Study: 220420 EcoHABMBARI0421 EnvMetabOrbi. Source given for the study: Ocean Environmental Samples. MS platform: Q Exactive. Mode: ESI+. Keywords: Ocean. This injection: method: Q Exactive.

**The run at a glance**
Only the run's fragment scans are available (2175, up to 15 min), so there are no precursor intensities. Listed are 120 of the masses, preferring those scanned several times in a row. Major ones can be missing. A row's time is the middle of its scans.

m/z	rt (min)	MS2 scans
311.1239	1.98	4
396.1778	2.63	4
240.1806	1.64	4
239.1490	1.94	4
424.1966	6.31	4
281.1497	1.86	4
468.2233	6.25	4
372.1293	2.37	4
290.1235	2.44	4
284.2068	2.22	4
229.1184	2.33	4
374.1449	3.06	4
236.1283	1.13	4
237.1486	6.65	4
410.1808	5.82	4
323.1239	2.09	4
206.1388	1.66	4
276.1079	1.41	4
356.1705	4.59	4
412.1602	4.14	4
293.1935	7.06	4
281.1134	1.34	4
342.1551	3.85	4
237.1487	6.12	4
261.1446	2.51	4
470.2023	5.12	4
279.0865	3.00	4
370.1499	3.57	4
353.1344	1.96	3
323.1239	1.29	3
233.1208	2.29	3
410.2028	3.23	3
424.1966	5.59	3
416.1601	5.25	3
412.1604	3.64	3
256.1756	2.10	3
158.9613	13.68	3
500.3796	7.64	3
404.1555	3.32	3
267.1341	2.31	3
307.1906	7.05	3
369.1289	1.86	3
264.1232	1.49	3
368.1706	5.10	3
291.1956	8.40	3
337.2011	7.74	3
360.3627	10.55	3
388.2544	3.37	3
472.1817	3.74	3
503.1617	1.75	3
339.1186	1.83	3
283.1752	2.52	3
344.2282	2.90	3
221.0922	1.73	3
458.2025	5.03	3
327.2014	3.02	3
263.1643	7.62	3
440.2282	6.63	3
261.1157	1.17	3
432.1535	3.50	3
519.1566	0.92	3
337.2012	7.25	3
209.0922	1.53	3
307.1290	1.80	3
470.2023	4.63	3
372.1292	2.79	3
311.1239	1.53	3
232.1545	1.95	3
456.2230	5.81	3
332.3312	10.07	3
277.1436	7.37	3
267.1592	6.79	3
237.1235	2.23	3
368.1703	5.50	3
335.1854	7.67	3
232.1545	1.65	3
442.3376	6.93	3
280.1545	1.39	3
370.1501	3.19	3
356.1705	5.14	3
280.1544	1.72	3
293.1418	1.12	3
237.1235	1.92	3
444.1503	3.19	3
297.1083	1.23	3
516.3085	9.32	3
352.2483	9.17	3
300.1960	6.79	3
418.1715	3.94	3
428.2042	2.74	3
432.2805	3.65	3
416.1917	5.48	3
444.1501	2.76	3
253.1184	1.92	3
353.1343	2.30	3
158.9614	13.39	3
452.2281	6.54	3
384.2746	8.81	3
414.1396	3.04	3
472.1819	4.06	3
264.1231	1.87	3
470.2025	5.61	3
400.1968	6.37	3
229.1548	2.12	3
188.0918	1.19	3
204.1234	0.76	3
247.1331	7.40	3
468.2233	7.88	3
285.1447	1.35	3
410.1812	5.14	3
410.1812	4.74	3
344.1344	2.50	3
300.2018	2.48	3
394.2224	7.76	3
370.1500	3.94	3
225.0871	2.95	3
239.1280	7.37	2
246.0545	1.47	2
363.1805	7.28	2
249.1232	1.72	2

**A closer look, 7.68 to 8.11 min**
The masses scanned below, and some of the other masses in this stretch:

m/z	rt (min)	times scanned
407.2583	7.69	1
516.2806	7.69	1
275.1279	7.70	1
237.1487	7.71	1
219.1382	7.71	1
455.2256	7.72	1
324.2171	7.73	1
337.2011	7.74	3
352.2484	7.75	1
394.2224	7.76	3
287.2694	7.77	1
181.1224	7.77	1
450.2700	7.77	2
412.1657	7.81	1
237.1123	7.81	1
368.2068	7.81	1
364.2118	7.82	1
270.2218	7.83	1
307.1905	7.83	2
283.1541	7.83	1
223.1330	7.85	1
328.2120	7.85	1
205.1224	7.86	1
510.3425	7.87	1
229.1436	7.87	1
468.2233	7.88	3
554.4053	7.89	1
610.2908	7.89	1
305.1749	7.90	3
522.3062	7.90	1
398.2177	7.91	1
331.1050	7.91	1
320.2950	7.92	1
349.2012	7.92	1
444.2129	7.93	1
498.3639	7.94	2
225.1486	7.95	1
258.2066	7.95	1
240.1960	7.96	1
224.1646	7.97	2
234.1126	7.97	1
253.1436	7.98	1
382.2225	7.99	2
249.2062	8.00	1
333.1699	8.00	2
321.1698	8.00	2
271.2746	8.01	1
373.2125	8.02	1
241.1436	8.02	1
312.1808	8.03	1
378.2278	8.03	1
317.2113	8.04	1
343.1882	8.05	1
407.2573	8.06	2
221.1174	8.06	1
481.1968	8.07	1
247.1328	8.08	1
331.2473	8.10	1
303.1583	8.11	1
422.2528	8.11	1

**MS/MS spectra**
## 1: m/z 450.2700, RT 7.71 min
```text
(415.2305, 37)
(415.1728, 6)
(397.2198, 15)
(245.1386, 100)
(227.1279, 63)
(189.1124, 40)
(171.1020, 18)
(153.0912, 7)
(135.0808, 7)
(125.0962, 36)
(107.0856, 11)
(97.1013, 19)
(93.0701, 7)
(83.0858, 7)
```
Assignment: Ion formula probably C21H40NO9+.
Fragment ions: m/z 245.1386 C12H21O5+; m/z 227.1279 C12H19O4+; m/z 189.1124 C9H17O4+; m/z 171.1020 C9H15O3+; m/z 153.0912 C9H13O2+; m/z 135.0808 C9H11O+; m/z 125.0962 C8H13O+; m/z 107.0856 C8H11+; m/z 97.1013 C7H13+; m/z 93.0701 C7H9+; m/z 83.0858 C6H11+

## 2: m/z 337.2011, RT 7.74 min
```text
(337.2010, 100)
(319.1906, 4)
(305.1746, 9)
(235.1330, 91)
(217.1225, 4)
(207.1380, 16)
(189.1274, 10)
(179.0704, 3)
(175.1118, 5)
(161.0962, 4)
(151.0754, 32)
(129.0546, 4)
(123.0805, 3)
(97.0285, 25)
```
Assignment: Ion C19H29O5+, likely [M+H]+ of C19H28O5; structure open.
Fragment ions: m/z 337.2010 precursor; m/z 305.1746 C18H25O4+; m/z 235.1330 C14H19O3+; m/z 217.1225 C14H17O2+; m/z 207.1380 C13H19O2+; m/z 189.1274 C13H17O+; m/z 175.1118 C12H15O+; m/z 151.0754 C9H11O2+; m/z 129.0546 C6H9O3+; m/z 97.0285 C5H5O2+

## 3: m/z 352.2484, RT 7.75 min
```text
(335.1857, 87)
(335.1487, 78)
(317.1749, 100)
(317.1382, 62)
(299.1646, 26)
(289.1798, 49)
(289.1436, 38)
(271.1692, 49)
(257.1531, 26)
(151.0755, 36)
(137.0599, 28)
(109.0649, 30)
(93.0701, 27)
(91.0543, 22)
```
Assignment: Ion C20H34NO4+, likely [M+NH4]+ of C20H30O4; structure open. Some main peaks are unassigned, so the spectrum may be mixed.

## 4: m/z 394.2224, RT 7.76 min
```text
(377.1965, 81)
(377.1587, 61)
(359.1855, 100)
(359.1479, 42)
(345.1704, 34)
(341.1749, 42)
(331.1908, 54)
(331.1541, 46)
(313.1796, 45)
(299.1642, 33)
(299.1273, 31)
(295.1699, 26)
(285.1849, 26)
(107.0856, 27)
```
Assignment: Ion C21H32NO6+, likely [M+NH4]+ of C21H28O6; structure open.
Fragment ions: m/z 377.1965 C21H29O6+; m/z 359.1855 C21H27O5+; m/z 345.1704 C20H25O5+; m/z 341.1749 C21H25O4+; m/z 331.1908 C20H27O4+; m/z 331.1541 C19H23O5+; m/z 313.1796 C20H25O3+; m/z 299.1642 C19H23O3+; m/z 299.1273 C18H19O4+; m/z 295.1699 C20H23O2+; m/z 285.1849 C19H25O2+; m/z 107.0856 C8H11+

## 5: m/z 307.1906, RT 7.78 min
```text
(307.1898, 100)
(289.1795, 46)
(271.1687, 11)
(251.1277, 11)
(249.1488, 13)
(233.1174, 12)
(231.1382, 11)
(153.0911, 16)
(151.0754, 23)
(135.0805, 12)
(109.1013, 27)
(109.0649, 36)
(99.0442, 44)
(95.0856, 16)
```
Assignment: Composition C18H27O4+; not identified further.
Fragment ions: m/z 307.1898 precursor; m/z 289.1795 C18H25O3+; m/z 271.1687 C18H23O2+; m/z 251.1277 C14H19O4+; m/z 249.1488 C15H21O3+; m/z 233.1174 C14H17O3+; m/z 231.1382 C15H19O2+; m/z 153.0911 C9H13O2+; m/z 151.0754 C9H11O2+; m/z 135.0805 C9H11O+; m/z 109.1013 C8H13+; m/z 109.0649 C7H9O+; m/z 99.0442 C5H7O2+; m/z 95.0856 C7H11+

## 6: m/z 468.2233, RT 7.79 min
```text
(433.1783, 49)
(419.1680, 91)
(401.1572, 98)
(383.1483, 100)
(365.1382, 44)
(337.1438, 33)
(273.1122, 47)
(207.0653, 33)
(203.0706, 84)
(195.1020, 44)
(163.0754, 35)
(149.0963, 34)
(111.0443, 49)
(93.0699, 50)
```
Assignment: Ion C23H34NO9+, likely [M+NH4]+ of C23H30O9; structure open.
Fragment ions: m/z 383.1483 C22H23O6+; m/z 365.1382 C22H21O5+; m/z 337.1438 C21H21O4+; m/z 273.1122 C16H17O4+; m/z 207.0653 C11H11O4+; m/z 203.0706 C12H11O3+; m/z 195.1020 C11H15O3+; m/z 163.0754 C10H11O2+; m/z 149.0963 C10H13O+; m/z 111.0443 C6H7O2+; m/z 93.0699 C7H9+

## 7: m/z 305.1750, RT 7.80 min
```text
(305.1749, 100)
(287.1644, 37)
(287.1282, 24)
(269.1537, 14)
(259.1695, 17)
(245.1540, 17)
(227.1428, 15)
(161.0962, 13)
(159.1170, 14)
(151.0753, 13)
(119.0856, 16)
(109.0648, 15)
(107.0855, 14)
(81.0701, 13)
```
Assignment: Composition C18H25O4+; not identified further.
Fragment ions: m/z 305.1749 precursor; m/z 287.1644 C18H23O3+; m/z 269.1537 C18H21O2+; m/z 259.1695 C17H23O2+; m/z 245.1540 C16H21O2+; m/z 227.1428 C16H19O+; m/z 161.0962 C11H13O+; m/z 159.1170 C12H15+; m/z 151.0753 C9H11O2+; m/z 119.0856 C9H11+; m/z 109.0648 C7H9O+; m/z 107.0855 C8H11+; m/z 81.0701 C6H9+

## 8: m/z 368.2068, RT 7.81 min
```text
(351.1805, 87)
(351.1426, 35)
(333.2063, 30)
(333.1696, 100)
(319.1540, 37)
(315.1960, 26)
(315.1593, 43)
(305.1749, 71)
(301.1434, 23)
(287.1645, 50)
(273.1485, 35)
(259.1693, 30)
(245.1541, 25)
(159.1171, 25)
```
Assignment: Ion C19H30NO6+, likely [M+NH4]+ of C19H26O6; structure open.
Fragment ions: m/z 351.1805 C19H27O6+; m/z 333.1696 C19H25O5+; m/z 319.1540 C18H23O5+; m/z 315.1593 C19H23O4+; m/z 305.1749 C18H25O4+; m/z 301.1434 C18H21O4+; m/z 287.1645 C18H23O3+; m/z 273.1485 C17H21O3+; m/z 259.1693 C17H23O2+; m/z 245.1541 C16H21O2+; m/z 159.1171 C12H15+

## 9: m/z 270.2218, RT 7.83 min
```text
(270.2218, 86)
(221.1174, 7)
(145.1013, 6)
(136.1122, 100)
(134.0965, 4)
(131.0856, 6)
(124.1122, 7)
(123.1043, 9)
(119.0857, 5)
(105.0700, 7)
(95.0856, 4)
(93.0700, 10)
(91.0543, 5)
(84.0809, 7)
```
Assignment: Ion C19H28N+, likely [M+H]+ of C19H27N; structure open.
Fragment ions: m/z 270.2218 precursor; m/z 145.1013 C11H13+; m/z 136.1122 C9H14N+; m/z 134.0965 C9H12N+; m/z 131.0856 C10H11+; m/z 124.1122 C8H14N+; m/z 119.0857 C9H11+; m/z 105.0700 C8H9+; m/z 95.0856 C7H11+; m/z 93.0700 C7H9+; m/z 91.0543 C7H7+; m/z 84.0809 C5H10N+

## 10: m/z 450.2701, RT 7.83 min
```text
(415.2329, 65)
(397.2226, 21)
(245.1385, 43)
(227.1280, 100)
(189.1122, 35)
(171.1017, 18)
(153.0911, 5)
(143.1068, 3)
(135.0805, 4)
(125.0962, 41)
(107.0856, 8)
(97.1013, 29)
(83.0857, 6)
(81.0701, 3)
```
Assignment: Ion formula probably C21H40NO9+.
Fragment ions: m/z 415.2329 C21H35O8+; m/z 397.2226 C21H33O7+; m/z 245.1385 C12H21O5+; m/z 227.1280 C12H19O4+; m/z 189.1122 C9H17O4+; m/z 171.1017 C9H15O3+; m/z 153.0911 C9H13O2+; m/z 135.0805 C9H11O+; m/z 125.0962 C8H13O+; m/z 107.0856 C8H11+; m/z 97.1013 C7H13+; m/z 83.0857 C6H11+

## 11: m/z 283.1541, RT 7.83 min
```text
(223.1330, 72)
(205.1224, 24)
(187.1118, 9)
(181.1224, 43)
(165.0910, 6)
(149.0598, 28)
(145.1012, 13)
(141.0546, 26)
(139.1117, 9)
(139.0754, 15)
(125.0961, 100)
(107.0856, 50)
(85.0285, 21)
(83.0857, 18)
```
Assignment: Ion C15H23O5+, likely [M+H]+ of C15H22O5; structure open.
Fragment ions: m/z 223.1330 C13H19O3+; m/z 205.1224 C13H17O2+; m/z 187.1118 C13H15O+; m/z 181.1224 C11H17O2+; m/z 165.0910 C10H13O2+; m/z 149.0598 C9H9O2+; m/z 145.1012 C11H13+; m/z 141.0546 C7H9O3+; m/z 139.1117 C9H15O+; m/z 139.0754 C8H11O2+; m/z 125.0961 C8H13O+; m/z 107.0856 C8H11+; m/z 85.0285 C4H5O2+; m/z 83.0857 C6H11+

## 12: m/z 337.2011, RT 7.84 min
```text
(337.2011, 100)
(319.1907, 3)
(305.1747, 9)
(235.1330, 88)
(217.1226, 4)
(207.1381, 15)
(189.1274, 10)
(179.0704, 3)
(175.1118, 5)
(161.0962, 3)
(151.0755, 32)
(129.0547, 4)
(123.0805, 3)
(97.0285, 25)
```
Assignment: Ion C19H29O5+, likely [M+H]+ of C19H28O5; structure open.
Fragment ions: m/z 337.2011 precursor; m/z 305.1747 C18H25O4+; m/z 235.1330 C14H19O3+; m/z 217.1226 C14H17O2+; m/z 207.1381 C13H19O2+; m/z 189.1274 C13H17O+; m/z 175.1118 C12H15O+; m/z 151.0755 C9H11O2+; m/z 129.0547 C6H9O3+; m/z 97.0285 C5H5O2+

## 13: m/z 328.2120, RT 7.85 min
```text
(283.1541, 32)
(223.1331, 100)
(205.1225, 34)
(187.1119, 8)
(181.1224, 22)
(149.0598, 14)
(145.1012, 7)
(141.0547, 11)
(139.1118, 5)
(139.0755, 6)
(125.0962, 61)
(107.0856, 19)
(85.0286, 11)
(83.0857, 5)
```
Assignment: Ion C17H30NO5+, likely [M+NH4]+ of C17H26O5; structure open.
Fragment ions: m/z 283.1541 C15H23O5+; m/z 223.1331 C13H19O3+; m/z 181.1224 C11H17O2+; m/z 149.0598 C9H9O2+; m/z 145.1012 C11H13+; m/z 141.0547 C7H9O3+; m/z 139.1118 C9H15O+; m/z 139.0755 C8H11O2+; m/z 125.0962 C8H13O+; m/z 107.0856 C8H11+; m/z 85.0286 C4H5O2+; m/z 83.0857 C6H11+

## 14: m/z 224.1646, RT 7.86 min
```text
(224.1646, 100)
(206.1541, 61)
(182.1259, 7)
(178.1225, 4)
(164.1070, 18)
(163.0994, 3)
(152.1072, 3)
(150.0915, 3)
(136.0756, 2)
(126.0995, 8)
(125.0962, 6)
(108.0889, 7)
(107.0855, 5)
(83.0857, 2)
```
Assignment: Composition C13H22NO2+; not identified further.
Fragment ions: m/z 224.1646 precursor; m/z 206.1541 C13H20NO+; m/z 178.1225 C11H16NO+; m/z 164.1070 C10H14NO+; m/z 152.1072 C9H14NO+; m/z 150.0915 C9H12NO+; m/z 125.0962 C8H13O+; m/z 107.0855 C8H11+

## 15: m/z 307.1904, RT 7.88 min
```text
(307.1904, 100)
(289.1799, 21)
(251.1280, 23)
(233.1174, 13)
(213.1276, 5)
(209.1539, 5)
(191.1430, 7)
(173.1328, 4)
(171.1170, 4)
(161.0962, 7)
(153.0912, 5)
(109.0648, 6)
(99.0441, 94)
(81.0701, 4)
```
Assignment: Composition C18H27O4+; not identified further.
Fragment ions: m/z 307.1904 precursor; m/z 289.1799 C18H25O3+; m/z 251.1280 C14H19O4+; m/z 233.1174 C14H17O3+; m/z 213.1276 C15H17O+; m/z 209.1539 C13H21O2+; m/z 191.1430 C13H19O+; m/z 171.1170 C13H15+; m/z 161.0962 C11H13O+; m/z 153.0912 C9H13O2+; m/z 109.0648 C7H9O+; m/z 99.0441 C5H7O2+; m/z 81.0701 C6H9+

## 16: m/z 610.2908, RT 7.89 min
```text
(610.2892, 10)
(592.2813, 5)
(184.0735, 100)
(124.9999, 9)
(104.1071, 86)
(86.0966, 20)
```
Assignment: Candidate ion formulas, none certain: C36H40N3O6+, score 0.54. If right, neutral C36H39N3O6, [M+H]+. Assuming C36H40N3O6+: assigned ions: 592.2813 C36H38N3O5+, 104.1071 C5H14NO+, 86.0966 C5H12N+.

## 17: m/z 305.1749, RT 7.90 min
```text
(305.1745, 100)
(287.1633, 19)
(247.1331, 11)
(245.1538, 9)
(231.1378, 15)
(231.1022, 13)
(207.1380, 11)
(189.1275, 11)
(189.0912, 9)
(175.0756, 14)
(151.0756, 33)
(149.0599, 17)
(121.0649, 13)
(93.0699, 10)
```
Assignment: Composition C18H25O4+; not identified further.
Fragment ions: m/z 305.1745 precursor; m/z 247.1331 C15H19O3+; m/z 245.1538 C16H21O2+; m/z 231.1378 C15H19O2+; m/z 231.1022 C14H15O3+; m/z 207.1380 C13H19O2+; m/z 189.1275 C13H17O+; m/z 189.0912 C12H13O2+; m/z 175.0756 C11H11O2+; m/z 151.0756 C9H11O2+; m/z 149.0599 C9H9O2+; m/z 121.0649 C8H9O+; m/z 93.0699 C7H9+

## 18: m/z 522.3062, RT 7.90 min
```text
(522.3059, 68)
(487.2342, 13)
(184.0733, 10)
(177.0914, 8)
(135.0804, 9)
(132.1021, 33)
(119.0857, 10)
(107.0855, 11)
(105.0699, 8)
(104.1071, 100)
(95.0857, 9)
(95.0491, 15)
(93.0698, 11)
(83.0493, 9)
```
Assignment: Candidate ion formulas, none certain: C28H44NO8+, score 0.80. Assuming C28H44NO8+: assigned ions: 177.0914 C11H13O2+, 135.0804 C9H11O+, 119.0857 C9H11+, 107.0855 C8H11+, 105.0699 C8H9+, 95.0857 C7H11+, 95.0491 C6H7O+, 93.0698 C7H9+, 83.0493 C5H7O+.

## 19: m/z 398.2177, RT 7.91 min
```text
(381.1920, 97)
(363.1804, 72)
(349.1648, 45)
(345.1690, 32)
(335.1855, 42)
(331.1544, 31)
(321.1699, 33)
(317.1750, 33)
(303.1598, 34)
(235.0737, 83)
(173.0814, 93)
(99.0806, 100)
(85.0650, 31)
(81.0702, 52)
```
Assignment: Ion C20H32NO7+, likely [M+NH4]+ of C20H28O7; structure open.
Fragment ions: m/z 381.1920 C20H29O7+; m/z 363.1804 C20H27O6+; m/z 349.1648 C19H25O6+; m/z 345.1690 C20H25O5+; m/z 335.1855 C19H27O5+; m/z 331.1544 C19H23O5+; m/z 321.1699 C18H25O5+; m/z 317.1750 C19H25O4+; m/z 303.1598 C18H23O4+; m/z 173.0814 C8H13O4+; m/z 99.0806 C6H11O+; m/z 85.0650 C5H9O+; m/z 81.0702 C6H9+

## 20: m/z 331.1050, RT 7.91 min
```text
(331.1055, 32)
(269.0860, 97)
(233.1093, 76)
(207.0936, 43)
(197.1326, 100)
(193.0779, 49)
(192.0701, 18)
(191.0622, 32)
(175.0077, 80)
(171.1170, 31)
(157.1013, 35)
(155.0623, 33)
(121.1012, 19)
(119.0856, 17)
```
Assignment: Low-mass fragments fit 157.1013 C12H13+, 121.1012 C9H13+, 119.0856 C9H11+.

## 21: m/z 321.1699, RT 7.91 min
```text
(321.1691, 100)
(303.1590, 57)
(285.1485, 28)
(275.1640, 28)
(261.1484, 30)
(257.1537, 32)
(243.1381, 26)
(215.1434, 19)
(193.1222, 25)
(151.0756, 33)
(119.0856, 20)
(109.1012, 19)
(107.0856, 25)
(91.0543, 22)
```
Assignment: Composition C18H25O5+; not identified further.
Fragment ions: m/z 321.1691 precursor; m/z 303.1590 C18H23O4+; m/z 285.1485 C18H21O3+; m/z 275.1640 C17H23O3+; m/z 261.1484 C16H21O3+; m/z 257.1537 C17H21O2+; m/z 243.1381 C16H19O2+; m/z 215.1434 C15H19O+; m/z 193.1222 C12H17O2+; m/z 151.0756 C9H11O2+; m/z 119.0856 C9H11+; m/z 109.1012 C8H13+; m/z 107.0856 C8H11+; m/z 91.0543 C7H7+

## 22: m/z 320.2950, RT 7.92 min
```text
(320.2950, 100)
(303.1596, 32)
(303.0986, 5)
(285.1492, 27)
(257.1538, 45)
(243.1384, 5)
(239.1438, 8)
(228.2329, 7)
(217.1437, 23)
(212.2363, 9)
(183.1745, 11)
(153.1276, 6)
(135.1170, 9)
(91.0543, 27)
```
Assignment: Composition C21H38NO+; not identified further. A better scan would help confirm this.

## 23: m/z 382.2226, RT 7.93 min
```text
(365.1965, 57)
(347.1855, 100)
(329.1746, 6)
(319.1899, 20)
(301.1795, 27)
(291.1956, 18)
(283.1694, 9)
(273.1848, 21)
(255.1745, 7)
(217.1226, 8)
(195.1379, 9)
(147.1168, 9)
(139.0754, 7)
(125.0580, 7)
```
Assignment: Ion C20H32NO6+, likely [M+NH4]+ of C20H28O6; structure open.
Fragment ions: m/z 365.1965 C20H29O6+; m/z 347.1855 C20H27O5+; m/z 329.1746 C20H25O4+; m/z 319.1899 C19H27O4+; m/z 301.1795 C19H25O3+; m/z 291.1956 C18H27O3+; m/z 283.1694 C19H23O2+; m/z 273.1848 C18H25O2+; m/z 255.1745 C18H23O+; m/z 217.1226 C14H17O2+; m/z 195.1379 C12H19O2+; m/z 147.1168 C11H15+; m/z 139.0754 C8H11O2+

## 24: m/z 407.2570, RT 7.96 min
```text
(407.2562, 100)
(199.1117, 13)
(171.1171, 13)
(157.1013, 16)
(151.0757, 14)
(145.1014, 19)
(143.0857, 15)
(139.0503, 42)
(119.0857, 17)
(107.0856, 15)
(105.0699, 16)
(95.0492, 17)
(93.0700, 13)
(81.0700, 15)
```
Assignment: Ion formula probably C27H35O3+. A better scan would help confirm this.
Fragment ions: m/z 407.2562 precursor; m/z 199.1117 C14H15O+; m/z 171.1171 C13H15+; m/z 157.1013 C12H13+; m/z 151.0757 C9H11O2+; m/z 145.1014 C11H13+; m/z 143.0857 C11H11+; m/z 119.0857 C9H11+; m/z 107.0856 C8H11+; m/z 105.0699 C8H9+; m/z 95.0492 C6H7O+; m/z 93.0700 C7H9+; m/z 81.0700 C6H9+

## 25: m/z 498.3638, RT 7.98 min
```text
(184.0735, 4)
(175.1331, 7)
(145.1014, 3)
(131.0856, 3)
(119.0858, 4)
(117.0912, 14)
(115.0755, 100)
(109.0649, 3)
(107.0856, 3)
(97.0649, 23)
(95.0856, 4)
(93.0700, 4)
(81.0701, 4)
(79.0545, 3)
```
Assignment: Ion C24H52NO9+, likely [M+NH4]+ of C24H48O9; structure open.
Fragment ions: m/z 175.1331 C9H19O3+; m/z 117.0912 C6H13O2+; m/z 115.0755 C6H11O2+; m/z 97.0649 C6H9O+; m/z 95.0856 C7H11+; m/z 93.0700 C7H9+

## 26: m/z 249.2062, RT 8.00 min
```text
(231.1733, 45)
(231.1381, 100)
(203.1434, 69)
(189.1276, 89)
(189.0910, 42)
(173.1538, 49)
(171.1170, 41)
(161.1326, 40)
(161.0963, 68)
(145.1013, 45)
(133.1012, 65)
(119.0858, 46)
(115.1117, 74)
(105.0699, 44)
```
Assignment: Composition C13H29O4+; not identified further. A better scan would help confirm this. Some main peaks are unassigned, so the spectrum may be mixed.

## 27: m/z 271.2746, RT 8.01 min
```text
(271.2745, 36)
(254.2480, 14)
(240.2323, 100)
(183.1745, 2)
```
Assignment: [M+H]+ of C16H34N2O; a weak lead is N-[3-(methylamino)propyl]dodecanamide, CCCCCCCCCCCC(=O)NCCCNC or something close to it.
Fragment ions: m/z 271.2745 precursor; m/z 254.2480 C16H32NO+; m/z 240.2323 C15H30NO+

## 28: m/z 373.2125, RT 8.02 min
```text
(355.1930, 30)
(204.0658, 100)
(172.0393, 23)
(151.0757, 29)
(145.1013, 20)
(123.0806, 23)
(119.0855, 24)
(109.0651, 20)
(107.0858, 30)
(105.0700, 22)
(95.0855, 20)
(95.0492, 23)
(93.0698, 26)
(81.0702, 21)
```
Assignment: Candidate ion formulas, none certain: C21H29N2O4+, score 0.55. If right, neutral C21H28N2O4, [M+H]+. Assuming C21H29N2O4+: peaks explained: 204.0658 C11H10NO3+, 172.0393 C10H6NO2+, 151.0757 C9H11O2+, 145.1013 C11H13+, 123.0806 C8H11O+, 119.0855 C9H11+, 109.0651 C7H9O+, 107.0858 C8H11+, 105.0700 C8H9+, 95.0855 C7H11+, 95.0492 C6H7O+, 93.0698 C7H9+, 81.0702 C6H9+.

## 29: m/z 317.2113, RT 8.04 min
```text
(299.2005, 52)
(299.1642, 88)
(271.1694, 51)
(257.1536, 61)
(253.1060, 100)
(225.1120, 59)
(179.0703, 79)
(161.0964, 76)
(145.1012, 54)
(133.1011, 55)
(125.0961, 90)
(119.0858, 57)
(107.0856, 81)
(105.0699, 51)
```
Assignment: Composition C20H29O3+; not identified further.
Fragment ions: m/z 299.2005 C20H27O2+; m/z 271.1694 C18H23O2+; m/z 257.1536 C17H21O2+; m/z 179.0703 C10H11O3+; m/z 161.0964 C11H13O+; m/z 145.1012 C11H13+; m/z 133.1011 C10H13+; m/z 125.0961 C8H13O+; m/z 119.0858 C9H11+; m/z 107.0856 C8H11+; m/z 105.0699 C8H9+

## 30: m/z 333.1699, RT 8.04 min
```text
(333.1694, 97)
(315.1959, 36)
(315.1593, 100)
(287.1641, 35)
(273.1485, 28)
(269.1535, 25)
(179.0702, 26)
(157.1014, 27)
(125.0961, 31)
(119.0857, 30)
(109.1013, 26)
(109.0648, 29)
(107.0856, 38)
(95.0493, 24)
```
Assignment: Composition C19H25O5+; not identified further.
Fragment ions: m/z 333.1694 precursor; m/z 315.1593 C19H23O4+; m/z 287.1641 C18H23O3+; m/z 273.1485 C17H21O3+; m/z 269.1535 C18H21O2+; m/z 179.0702 C10H11O3+; m/z 157.1014 C12H13+; m/z 125.0961 C8H13O+; m/z 119.0857 C9H11+; m/z 109.1013 C8H13+; m/z 109.0648 C7H9O+; m/z 107.0856 C8H11+; m/z 95.0493 C6H7O+

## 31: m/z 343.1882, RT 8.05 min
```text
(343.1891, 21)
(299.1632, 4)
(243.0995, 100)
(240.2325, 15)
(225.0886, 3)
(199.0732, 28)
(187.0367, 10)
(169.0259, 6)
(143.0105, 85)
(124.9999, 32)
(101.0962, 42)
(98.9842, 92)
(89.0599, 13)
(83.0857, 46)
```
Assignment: [M+H]+ of C14H31O7P; best candidate, uncertain: bis(2-butoxyethyl) 2-hydroxyethyl phosphate, CCCCOCCOP(=O)(OCCO)OCCOCCCC. Likely class: Organic phosphoric acids and derivatives.
Chance of each structure for C14H31O7P [M+H]+: bis(2-butoxyethyl) 2-hydroxyethyl phosphate, CCCCOCCOP(=O)(OCCO)OCCOCCCC (63%); CCCCOCCOCCOP(=O)(O)OCCOCCCC (in silico) (5%); other (32%)
Fragment ions: m/z 343.1891 precursor; m/z 243.0995 C8H20O6P+; m/z 199.0732 C6H16O5P+; m/z 187.0367 C4H12O6P+; m/z 169.0259 C4H10O5P+; m/z 143.0105 C2H8O5P+; m/z 124.9999 C2H6O4P+; m/z 101.0962 C6H13O+; m/z 98.9842 H4O4P+; m/z 89.0599 C4H9O2+; m/z 83.0857 C6H11+

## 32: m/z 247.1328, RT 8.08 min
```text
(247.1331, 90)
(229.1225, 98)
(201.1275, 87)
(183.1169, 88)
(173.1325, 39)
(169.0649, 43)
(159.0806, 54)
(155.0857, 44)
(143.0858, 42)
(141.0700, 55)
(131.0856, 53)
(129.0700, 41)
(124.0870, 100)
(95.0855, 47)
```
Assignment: Composition C15H19O3+; not identified further.
Fragment ions: m/z 247.1331 precursor; m/z 229.1225 C15H17O2+; m/z 201.1275 C14H17O+; m/z 183.1169 C14H15+; m/z 173.1325 C13H17+; m/z 169.0649 C12H9O+; m/z 159.0806 C11H11O+; m/z 155.0857 C12H11+; m/z 143.0858 C11H11+; m/z 141.0700 C11H9+; m/z 131.0856 C10H11+; m/z 129.0700 C10H9+; m/z 95.0855 C7H11+

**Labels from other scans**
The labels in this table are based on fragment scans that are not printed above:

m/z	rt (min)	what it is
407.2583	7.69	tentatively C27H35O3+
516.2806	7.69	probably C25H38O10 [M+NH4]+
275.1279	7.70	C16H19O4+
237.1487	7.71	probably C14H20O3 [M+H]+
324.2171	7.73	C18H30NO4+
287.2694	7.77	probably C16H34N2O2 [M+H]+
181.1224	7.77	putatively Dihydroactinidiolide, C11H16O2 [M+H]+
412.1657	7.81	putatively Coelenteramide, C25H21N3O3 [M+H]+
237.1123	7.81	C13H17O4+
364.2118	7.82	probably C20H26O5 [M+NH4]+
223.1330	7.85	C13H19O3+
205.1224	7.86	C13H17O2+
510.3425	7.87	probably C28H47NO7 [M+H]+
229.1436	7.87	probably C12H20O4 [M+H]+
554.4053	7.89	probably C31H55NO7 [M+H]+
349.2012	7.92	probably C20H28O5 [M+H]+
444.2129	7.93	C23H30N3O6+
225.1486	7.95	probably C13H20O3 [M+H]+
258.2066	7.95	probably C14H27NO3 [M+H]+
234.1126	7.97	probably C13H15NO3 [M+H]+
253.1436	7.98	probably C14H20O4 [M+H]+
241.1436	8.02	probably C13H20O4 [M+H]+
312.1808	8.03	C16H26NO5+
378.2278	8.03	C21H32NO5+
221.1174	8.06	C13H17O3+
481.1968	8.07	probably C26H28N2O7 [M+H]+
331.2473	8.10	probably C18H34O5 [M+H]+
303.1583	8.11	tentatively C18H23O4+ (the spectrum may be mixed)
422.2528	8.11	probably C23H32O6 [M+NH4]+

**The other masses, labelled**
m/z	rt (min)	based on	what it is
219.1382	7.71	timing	probably [M+H-H2O]+ of the molecule that gives 237.1487 (C14H20O3)
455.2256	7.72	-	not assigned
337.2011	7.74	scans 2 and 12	probably C19H28O5 [M+H]+
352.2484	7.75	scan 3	probably C20H30O4 [M+NH4]+ (the spectrum may be mixed)
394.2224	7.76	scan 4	probably C21H28O6 [M+NH4]+
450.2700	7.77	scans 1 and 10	tentatively C21H40NO9+
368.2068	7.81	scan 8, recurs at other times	probably C19H26O6 [M+NH4]+ (perhaps background, or a peak's tail)
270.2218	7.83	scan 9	probably C19H27N [M+H]+
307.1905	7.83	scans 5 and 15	C18H27O4+
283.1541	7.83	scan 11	probably C15H22O5 [M+H]+
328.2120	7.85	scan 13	probably C17H26O5 [M+NH4]+
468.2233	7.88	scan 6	probably C23H30O9 [M+NH4]+
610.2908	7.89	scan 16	not assigned
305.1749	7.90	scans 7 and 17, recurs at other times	C18H25O4+ (perhaps background, or a peak's tail)
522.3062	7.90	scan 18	not assigned
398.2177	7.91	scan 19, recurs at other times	probably C20H28O7 [M+NH4]+ (perhaps background, or a peak's tail)
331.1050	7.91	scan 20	not assigned
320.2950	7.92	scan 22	probably C21H38NO+
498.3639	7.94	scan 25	probably C24H48O9 [M+NH4]+
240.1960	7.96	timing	probably [M+H-H2O]+ of the molecule that gives 258.2066 (C14H27NO3)
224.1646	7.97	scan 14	C13H22NO2+
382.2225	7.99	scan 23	probably C20H28O6 [M+NH4]+
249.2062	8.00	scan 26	probably C13H29O4+ (the spectrum may be mixed)
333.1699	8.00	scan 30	C19H25O5+
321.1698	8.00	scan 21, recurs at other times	C18H25O5+ (perhaps background, or a peak's tail)
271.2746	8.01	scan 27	tentatively N-[3-(methylamino)propyl]dodecanamide or an isomer, C16H34N2O [M+H]+, usually a lab contaminant
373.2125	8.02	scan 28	not assigned
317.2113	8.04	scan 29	C20H29O3+
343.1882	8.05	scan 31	tentatively bis(2-butoxyethyl) 2-hydroxyethyl phosphate, C14H31O7P [M+H]+, usually a lab contaminant
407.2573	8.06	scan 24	tentatively C27H35O3+
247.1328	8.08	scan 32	C15H19O3+

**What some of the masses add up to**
- At 7.71 min, 2 masses probably come from one molecule, C14H20O3: 237.1487 [M+H]+ and 219.1382 [M+H-H2O]+.
- At 7.95 min, 2 masses probably come from one molecule, C14H27NO3: 258.2066 [M+H]+ and 240.1960 [M+H-H2O]+.